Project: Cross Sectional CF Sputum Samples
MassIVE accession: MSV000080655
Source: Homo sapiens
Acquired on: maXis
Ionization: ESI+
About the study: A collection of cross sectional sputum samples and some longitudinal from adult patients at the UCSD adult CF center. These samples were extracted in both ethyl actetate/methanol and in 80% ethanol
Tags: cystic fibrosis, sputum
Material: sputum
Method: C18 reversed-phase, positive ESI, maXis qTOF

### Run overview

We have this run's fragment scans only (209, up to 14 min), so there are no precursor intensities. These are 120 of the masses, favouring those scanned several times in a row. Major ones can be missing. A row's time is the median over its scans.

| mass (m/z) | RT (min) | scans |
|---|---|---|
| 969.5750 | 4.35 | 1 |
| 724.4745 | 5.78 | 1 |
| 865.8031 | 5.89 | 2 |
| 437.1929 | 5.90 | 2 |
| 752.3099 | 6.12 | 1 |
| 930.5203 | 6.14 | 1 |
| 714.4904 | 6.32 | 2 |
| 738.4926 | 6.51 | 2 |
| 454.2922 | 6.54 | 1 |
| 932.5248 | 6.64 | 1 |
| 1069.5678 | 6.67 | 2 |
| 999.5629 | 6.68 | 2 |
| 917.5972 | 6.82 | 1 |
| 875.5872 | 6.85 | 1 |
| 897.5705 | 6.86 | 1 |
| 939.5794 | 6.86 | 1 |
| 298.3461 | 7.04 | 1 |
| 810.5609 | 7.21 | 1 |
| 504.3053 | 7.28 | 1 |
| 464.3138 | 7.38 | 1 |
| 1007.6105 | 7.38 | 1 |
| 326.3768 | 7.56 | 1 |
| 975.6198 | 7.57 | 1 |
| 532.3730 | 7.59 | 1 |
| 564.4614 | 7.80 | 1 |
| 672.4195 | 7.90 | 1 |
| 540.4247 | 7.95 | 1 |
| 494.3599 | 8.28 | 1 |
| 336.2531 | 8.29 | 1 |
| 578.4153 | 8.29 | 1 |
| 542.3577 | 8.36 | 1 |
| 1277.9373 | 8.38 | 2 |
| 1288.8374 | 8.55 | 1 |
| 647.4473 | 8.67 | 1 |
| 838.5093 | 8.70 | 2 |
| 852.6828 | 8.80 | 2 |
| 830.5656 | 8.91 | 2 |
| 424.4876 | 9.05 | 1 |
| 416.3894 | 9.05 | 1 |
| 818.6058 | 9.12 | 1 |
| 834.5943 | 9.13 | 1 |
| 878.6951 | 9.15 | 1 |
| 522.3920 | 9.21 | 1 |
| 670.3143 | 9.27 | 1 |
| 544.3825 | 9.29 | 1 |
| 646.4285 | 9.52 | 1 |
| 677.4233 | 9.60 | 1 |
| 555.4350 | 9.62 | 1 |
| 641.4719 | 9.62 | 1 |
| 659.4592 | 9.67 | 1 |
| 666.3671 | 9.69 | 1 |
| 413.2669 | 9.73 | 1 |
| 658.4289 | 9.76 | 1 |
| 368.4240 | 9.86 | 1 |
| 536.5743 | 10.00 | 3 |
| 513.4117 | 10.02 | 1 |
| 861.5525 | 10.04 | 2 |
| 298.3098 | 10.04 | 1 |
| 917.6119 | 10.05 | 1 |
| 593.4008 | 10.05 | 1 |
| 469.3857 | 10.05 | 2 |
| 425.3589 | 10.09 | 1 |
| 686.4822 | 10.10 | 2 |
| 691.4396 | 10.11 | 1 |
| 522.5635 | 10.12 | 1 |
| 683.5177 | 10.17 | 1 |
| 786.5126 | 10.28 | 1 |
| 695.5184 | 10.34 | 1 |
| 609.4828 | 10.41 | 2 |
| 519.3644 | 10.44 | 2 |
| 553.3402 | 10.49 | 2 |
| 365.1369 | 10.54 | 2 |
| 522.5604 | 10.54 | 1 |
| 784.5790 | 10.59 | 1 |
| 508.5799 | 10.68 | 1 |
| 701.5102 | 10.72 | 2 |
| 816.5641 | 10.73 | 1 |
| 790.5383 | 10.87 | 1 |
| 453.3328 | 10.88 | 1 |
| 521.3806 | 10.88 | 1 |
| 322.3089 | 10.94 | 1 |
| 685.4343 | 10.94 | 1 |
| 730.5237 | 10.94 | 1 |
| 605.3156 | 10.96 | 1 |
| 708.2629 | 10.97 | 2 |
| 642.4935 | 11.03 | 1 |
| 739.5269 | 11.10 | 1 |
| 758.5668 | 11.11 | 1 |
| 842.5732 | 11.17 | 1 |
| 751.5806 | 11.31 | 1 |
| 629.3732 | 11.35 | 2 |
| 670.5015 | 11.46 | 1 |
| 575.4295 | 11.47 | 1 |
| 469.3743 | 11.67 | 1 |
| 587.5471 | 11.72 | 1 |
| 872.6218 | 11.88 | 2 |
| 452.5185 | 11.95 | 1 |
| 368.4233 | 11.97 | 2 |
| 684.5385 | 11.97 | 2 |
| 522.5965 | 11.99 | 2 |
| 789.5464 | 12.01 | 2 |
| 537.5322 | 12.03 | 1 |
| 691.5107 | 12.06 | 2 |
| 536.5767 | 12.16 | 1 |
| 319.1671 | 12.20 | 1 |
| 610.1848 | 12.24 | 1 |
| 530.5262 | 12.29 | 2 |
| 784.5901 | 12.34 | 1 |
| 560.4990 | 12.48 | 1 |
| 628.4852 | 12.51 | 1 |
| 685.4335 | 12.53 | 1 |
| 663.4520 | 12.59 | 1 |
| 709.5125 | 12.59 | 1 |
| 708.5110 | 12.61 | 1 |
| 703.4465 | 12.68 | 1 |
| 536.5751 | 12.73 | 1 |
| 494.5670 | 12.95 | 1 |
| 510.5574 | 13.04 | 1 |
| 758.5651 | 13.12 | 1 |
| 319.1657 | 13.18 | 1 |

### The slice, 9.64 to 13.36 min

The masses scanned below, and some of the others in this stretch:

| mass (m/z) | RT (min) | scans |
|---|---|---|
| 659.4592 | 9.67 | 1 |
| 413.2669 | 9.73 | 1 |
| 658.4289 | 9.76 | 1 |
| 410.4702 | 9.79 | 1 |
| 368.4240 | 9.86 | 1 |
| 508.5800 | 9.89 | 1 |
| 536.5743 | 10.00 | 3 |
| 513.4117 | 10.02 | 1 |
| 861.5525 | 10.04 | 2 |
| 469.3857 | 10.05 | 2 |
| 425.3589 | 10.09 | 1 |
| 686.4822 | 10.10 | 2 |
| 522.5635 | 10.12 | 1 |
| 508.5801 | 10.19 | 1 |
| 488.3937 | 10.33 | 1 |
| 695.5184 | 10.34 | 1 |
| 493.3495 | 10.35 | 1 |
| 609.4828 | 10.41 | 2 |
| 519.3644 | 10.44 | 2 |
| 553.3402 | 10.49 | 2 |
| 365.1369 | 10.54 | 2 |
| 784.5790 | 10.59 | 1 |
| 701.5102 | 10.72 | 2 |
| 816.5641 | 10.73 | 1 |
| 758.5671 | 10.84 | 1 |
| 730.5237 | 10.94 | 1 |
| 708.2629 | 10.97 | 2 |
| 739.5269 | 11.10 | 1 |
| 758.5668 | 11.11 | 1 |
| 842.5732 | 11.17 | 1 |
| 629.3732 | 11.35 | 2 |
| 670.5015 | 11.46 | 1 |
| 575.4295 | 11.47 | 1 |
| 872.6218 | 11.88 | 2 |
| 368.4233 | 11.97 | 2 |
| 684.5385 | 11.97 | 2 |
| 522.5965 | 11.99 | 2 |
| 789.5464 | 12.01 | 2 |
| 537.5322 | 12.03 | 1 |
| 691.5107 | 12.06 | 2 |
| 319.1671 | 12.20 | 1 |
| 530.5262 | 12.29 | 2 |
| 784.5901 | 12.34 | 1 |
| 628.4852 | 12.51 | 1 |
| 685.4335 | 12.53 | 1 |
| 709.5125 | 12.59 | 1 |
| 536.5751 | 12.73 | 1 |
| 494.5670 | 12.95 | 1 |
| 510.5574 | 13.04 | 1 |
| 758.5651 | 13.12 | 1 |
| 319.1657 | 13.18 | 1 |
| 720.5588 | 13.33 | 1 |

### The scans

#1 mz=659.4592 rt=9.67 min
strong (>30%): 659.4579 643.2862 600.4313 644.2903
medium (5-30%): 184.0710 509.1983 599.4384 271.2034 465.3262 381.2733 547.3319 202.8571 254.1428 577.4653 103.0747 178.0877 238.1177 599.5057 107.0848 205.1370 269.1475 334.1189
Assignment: Neutral losses: C2H4O2 to 599.4384. By mass alone: 107.0848 C8H11+. Formula: undetermined. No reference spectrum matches.

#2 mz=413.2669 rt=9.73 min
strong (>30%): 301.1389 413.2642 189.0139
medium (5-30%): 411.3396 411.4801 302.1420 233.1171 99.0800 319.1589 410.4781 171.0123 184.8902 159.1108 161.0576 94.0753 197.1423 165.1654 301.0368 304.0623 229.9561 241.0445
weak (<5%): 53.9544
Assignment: [M+Na]+ of C24H38O4; a weak lead is Dioctyl Phthalate, CCCCCCCCOC(=O)c1ccccc1C(=O)OCCCCCCCC or something close to it. (p = 0.56). Likely class: Benzene and substituted derivatives.
Structure candidates for C24H38O4 [M+Na]+, most likely first: 0.42 Dioctyl Phthalate, CCCCCCCCOC(=O)c1ccccc1C(=O)OCCCCCCCC | 0.07 Diisooctyl phthalate, CC(C)CCCCCOC(=O)c1ccccc1C(=O)OCCCCCC(C)C | 0.05 CCCCCCC(C)OC(=O)c1ccccc1C(=O)OC(C)CCCCCC | 0.46 something else
Peaks: 99.0800 C6H11O+ | 161.0576 C8H10NaO2+ | 233.1171 C14H17O3+ | 301.1389 C16H22NaO4+ | 413.2642 C24H38NaO4+ precursor

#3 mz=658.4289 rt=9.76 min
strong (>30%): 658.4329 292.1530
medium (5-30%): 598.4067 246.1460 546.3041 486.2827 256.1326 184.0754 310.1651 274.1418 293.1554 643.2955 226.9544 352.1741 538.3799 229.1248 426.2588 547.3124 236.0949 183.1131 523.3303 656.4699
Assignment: Best ion formula, uncertain: C36H61NNaO8+. This ion alone may not settle the call. (p = 0.55).
Peaks: 184.0754 C12H10NO+ | 246.1460 C13H21NNaO2+ | 256.1326 C16H18NO2+ | 310.1651 C16H24NO5+ | 486.2827 C26H41NNaO6+ | 546.3041 C28H45NNaO8+ | 547.3124 C28H46NNaO8+• | 598.4067 C34H57NNaO6+ | 658.4329 C36H61NNaO8+ precursor

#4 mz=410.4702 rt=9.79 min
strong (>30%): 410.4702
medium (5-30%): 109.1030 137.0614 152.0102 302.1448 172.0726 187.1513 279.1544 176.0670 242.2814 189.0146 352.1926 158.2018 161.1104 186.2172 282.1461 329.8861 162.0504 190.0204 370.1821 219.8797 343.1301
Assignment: Best ion formula, uncertain: C28H60N+. This scan alone may not settle the call.

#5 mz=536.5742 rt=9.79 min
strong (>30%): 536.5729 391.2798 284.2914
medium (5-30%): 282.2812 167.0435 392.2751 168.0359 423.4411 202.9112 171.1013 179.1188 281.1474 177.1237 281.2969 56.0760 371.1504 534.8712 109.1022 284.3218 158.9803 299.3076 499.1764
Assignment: Best ion formula, uncertain: C36H74NO+. This scan alone may not settle the call. Some main peaks are unassigned, so the spectrum may be mixed.

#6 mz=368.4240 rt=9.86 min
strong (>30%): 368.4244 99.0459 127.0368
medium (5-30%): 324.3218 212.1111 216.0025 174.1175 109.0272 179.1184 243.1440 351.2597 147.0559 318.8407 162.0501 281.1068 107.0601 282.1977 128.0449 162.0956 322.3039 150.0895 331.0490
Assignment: Best ion formula, uncertain: C25H54N+. This scan alone may not settle the call. Some main peaks are unassigned, so the spectrum may be mixed.

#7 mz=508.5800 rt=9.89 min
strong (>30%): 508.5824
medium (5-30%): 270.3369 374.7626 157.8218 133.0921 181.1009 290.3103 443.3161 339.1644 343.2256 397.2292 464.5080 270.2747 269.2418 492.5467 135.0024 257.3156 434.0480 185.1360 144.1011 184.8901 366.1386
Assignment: Best ion formula, uncertain: C35H74N+. This scan alone may not settle the call. Some main peaks are unassigned, so the spectrum may be mixed.

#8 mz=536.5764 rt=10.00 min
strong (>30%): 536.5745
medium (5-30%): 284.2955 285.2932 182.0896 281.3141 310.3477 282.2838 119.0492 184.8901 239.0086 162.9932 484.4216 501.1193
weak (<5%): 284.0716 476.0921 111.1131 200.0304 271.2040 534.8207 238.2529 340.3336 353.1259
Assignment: Best ion formula, uncertain: C36H74NO+. This scan alone may not settle the call.

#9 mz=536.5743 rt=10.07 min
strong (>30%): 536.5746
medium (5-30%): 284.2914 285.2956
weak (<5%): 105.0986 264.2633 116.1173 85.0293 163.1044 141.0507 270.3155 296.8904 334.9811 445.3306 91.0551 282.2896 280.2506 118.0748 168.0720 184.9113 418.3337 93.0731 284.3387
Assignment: Best ion formula, uncertain: C36H74NO+. This scan alone may not settle the call.

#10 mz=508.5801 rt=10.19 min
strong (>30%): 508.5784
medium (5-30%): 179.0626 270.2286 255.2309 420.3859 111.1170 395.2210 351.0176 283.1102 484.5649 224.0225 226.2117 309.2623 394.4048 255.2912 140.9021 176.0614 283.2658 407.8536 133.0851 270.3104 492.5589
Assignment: Best ion formula, uncertain: C35H74N+. This scan alone may not settle the call.

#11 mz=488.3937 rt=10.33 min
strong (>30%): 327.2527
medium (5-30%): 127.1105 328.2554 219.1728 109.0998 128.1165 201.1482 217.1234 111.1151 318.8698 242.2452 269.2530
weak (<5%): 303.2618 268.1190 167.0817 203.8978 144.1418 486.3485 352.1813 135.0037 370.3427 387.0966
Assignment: Best ion formula, uncertain: C27H54NO6+.
Peaks: 201.1482 C11H21O3+ | 217.1234 C14H17O2+ | 219.1728 C15H23O+ | 327.2527 C19H35O4+

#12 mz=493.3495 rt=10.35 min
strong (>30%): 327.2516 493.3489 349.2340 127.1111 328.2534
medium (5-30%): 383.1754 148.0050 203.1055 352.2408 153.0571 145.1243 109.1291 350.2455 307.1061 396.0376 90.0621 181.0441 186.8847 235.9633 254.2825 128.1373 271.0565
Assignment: Best ion formula, uncertain: C27H50NaO6+.

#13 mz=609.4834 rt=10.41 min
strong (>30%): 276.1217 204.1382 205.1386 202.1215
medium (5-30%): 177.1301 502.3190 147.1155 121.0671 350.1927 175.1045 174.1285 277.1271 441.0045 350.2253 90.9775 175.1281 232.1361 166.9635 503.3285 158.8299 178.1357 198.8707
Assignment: By mass alone: 174.1285 C12H16N+. Formula: undetermined. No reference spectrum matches.

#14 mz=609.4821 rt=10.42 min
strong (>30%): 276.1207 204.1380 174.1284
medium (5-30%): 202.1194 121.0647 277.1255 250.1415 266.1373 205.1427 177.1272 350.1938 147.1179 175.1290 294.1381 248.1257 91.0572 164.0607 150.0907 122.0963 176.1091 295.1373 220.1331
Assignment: By mass alone: 174.1284 C12H16N+, 147.1179 C11H15+, 122.0963 C8H12N+. Formula: undetermined. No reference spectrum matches.

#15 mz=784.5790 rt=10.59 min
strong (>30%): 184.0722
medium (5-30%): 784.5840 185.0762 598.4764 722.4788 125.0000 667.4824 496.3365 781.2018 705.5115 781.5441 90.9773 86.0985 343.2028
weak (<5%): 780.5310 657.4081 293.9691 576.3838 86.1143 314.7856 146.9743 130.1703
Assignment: A weak lead: PC 36:3, C44H82NO8P, [M+H]+. (p = 0.58).
Peaks: 125.0000 C2H6O4P+ | 184.0722 C5H15NO4P+ | 343.2028 C18H32O4P+ | 496.3365 C24H51NO7P+ | 598.4764 C31H69NO7P+ | 667.4824 C42H68O4P+ | 784.5840 C44H83NO8P+ precursor

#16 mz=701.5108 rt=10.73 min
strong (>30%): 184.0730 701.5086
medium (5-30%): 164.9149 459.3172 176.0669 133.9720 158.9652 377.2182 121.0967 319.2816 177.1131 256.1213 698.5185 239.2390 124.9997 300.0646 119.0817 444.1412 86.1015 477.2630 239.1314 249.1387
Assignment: By mass alone: 121.0967 C4H13N2O2+. Formula: undetermined. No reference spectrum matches.

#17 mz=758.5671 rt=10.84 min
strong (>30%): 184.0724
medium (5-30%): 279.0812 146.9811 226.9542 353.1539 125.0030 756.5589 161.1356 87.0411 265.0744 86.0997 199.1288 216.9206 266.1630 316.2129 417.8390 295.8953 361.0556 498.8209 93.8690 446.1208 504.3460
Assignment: Likely formula C42H80NO8P ([M+H]+, ion C42H81NO8P+). (p = 0.80). Likely class: Glycerophospholipids.
Peaks: 184.0724 C5H15NO4P+ | 316.2129 C16H30NO5+ | 504.3460 C26H51NO6P+

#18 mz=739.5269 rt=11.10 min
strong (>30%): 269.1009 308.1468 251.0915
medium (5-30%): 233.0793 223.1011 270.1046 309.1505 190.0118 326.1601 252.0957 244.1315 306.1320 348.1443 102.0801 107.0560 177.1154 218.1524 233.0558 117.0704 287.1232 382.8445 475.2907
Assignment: Best ion formula, uncertain: C42H76O8P+. This ion alone may not settle the call.

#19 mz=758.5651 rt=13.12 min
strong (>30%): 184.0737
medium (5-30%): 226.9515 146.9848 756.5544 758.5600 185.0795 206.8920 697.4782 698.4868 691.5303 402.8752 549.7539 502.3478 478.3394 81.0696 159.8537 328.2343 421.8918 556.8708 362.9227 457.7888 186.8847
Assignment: [M+H]+ of PC 34:2, C42H80NO8P. (p = 0.91).
Peaks: 81.0696 C6H9+ | 146.9848 C4H4O4P+ | 184.0737 C5H15NO4P+ | 502.3478 C23H53NO8P+

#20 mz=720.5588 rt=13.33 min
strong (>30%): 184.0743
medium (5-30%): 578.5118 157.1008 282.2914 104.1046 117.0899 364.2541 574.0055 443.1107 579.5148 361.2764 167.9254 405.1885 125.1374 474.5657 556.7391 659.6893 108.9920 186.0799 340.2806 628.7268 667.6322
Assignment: Best ion formula, uncertain: C39H79NO8P+. This scan alone may not settle the call. (p = 0.64).
Peaks: 117.0899 C6H13O2+ | 157.1008 C12H13+ | 184.0743 C5H15NO4P+ | 578.5118 C36H68NO4+

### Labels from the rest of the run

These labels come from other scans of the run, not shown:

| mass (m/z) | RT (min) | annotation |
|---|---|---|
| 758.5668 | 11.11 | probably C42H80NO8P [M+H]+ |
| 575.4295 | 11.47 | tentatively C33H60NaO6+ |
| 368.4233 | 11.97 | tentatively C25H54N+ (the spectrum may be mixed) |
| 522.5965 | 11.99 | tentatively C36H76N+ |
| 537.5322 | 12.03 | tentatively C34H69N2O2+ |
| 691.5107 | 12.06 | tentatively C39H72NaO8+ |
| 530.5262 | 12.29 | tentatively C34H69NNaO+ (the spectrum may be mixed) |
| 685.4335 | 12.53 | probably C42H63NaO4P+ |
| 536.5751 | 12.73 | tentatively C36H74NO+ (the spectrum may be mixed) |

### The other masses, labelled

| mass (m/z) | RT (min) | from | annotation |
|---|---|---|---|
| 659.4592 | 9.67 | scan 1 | unknown |
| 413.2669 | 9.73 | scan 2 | tentatively Dioctyl Phthalate or an isomer, C24H38O4 [M+Na]+, usually a lab contaminant |
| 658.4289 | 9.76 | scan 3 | tentatively C36H61NNaO8+ |
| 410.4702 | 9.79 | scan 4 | tentatively C28H60N+ |
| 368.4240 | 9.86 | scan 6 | tentatively C25H54N+ (the spectrum may be mixed) |
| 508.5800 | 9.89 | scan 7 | tentatively C35H74N+ (the spectrum may be mixed) |
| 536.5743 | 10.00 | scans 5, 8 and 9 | tentatively C36H74NO+ (the spectrum may be mixed) |
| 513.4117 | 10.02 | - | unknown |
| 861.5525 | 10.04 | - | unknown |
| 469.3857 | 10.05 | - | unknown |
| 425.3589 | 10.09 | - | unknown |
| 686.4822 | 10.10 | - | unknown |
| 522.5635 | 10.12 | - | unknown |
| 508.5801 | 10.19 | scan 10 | tentatively C35H74N+ |
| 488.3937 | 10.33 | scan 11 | tentatively C27H54NO6+ |
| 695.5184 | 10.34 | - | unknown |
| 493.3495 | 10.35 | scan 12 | tentatively C27H50NaO6+ |
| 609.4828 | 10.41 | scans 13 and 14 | unknown |
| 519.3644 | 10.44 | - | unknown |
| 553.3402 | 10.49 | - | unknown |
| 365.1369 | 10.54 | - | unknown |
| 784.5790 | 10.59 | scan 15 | tentatively PC 36:3, C44H82NO8P [M+H]+ |
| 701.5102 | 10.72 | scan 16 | unknown |
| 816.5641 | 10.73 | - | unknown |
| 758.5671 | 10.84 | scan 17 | probably C42H80NO8P [M+H]+ |
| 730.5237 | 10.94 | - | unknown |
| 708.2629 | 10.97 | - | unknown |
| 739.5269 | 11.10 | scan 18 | tentatively C42H76O8P+ |
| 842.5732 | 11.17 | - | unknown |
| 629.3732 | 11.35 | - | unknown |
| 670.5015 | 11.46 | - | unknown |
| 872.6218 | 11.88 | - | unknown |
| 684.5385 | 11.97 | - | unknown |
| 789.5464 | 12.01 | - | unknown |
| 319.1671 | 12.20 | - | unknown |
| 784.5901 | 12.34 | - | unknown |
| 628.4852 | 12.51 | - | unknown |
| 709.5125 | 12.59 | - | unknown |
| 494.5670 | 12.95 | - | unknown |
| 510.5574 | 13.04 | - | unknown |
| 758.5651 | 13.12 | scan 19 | PC 34:2, C42H80NO8P [M+H]+ |
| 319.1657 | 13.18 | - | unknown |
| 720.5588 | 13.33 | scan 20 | tentatively C39H79NO8P+ |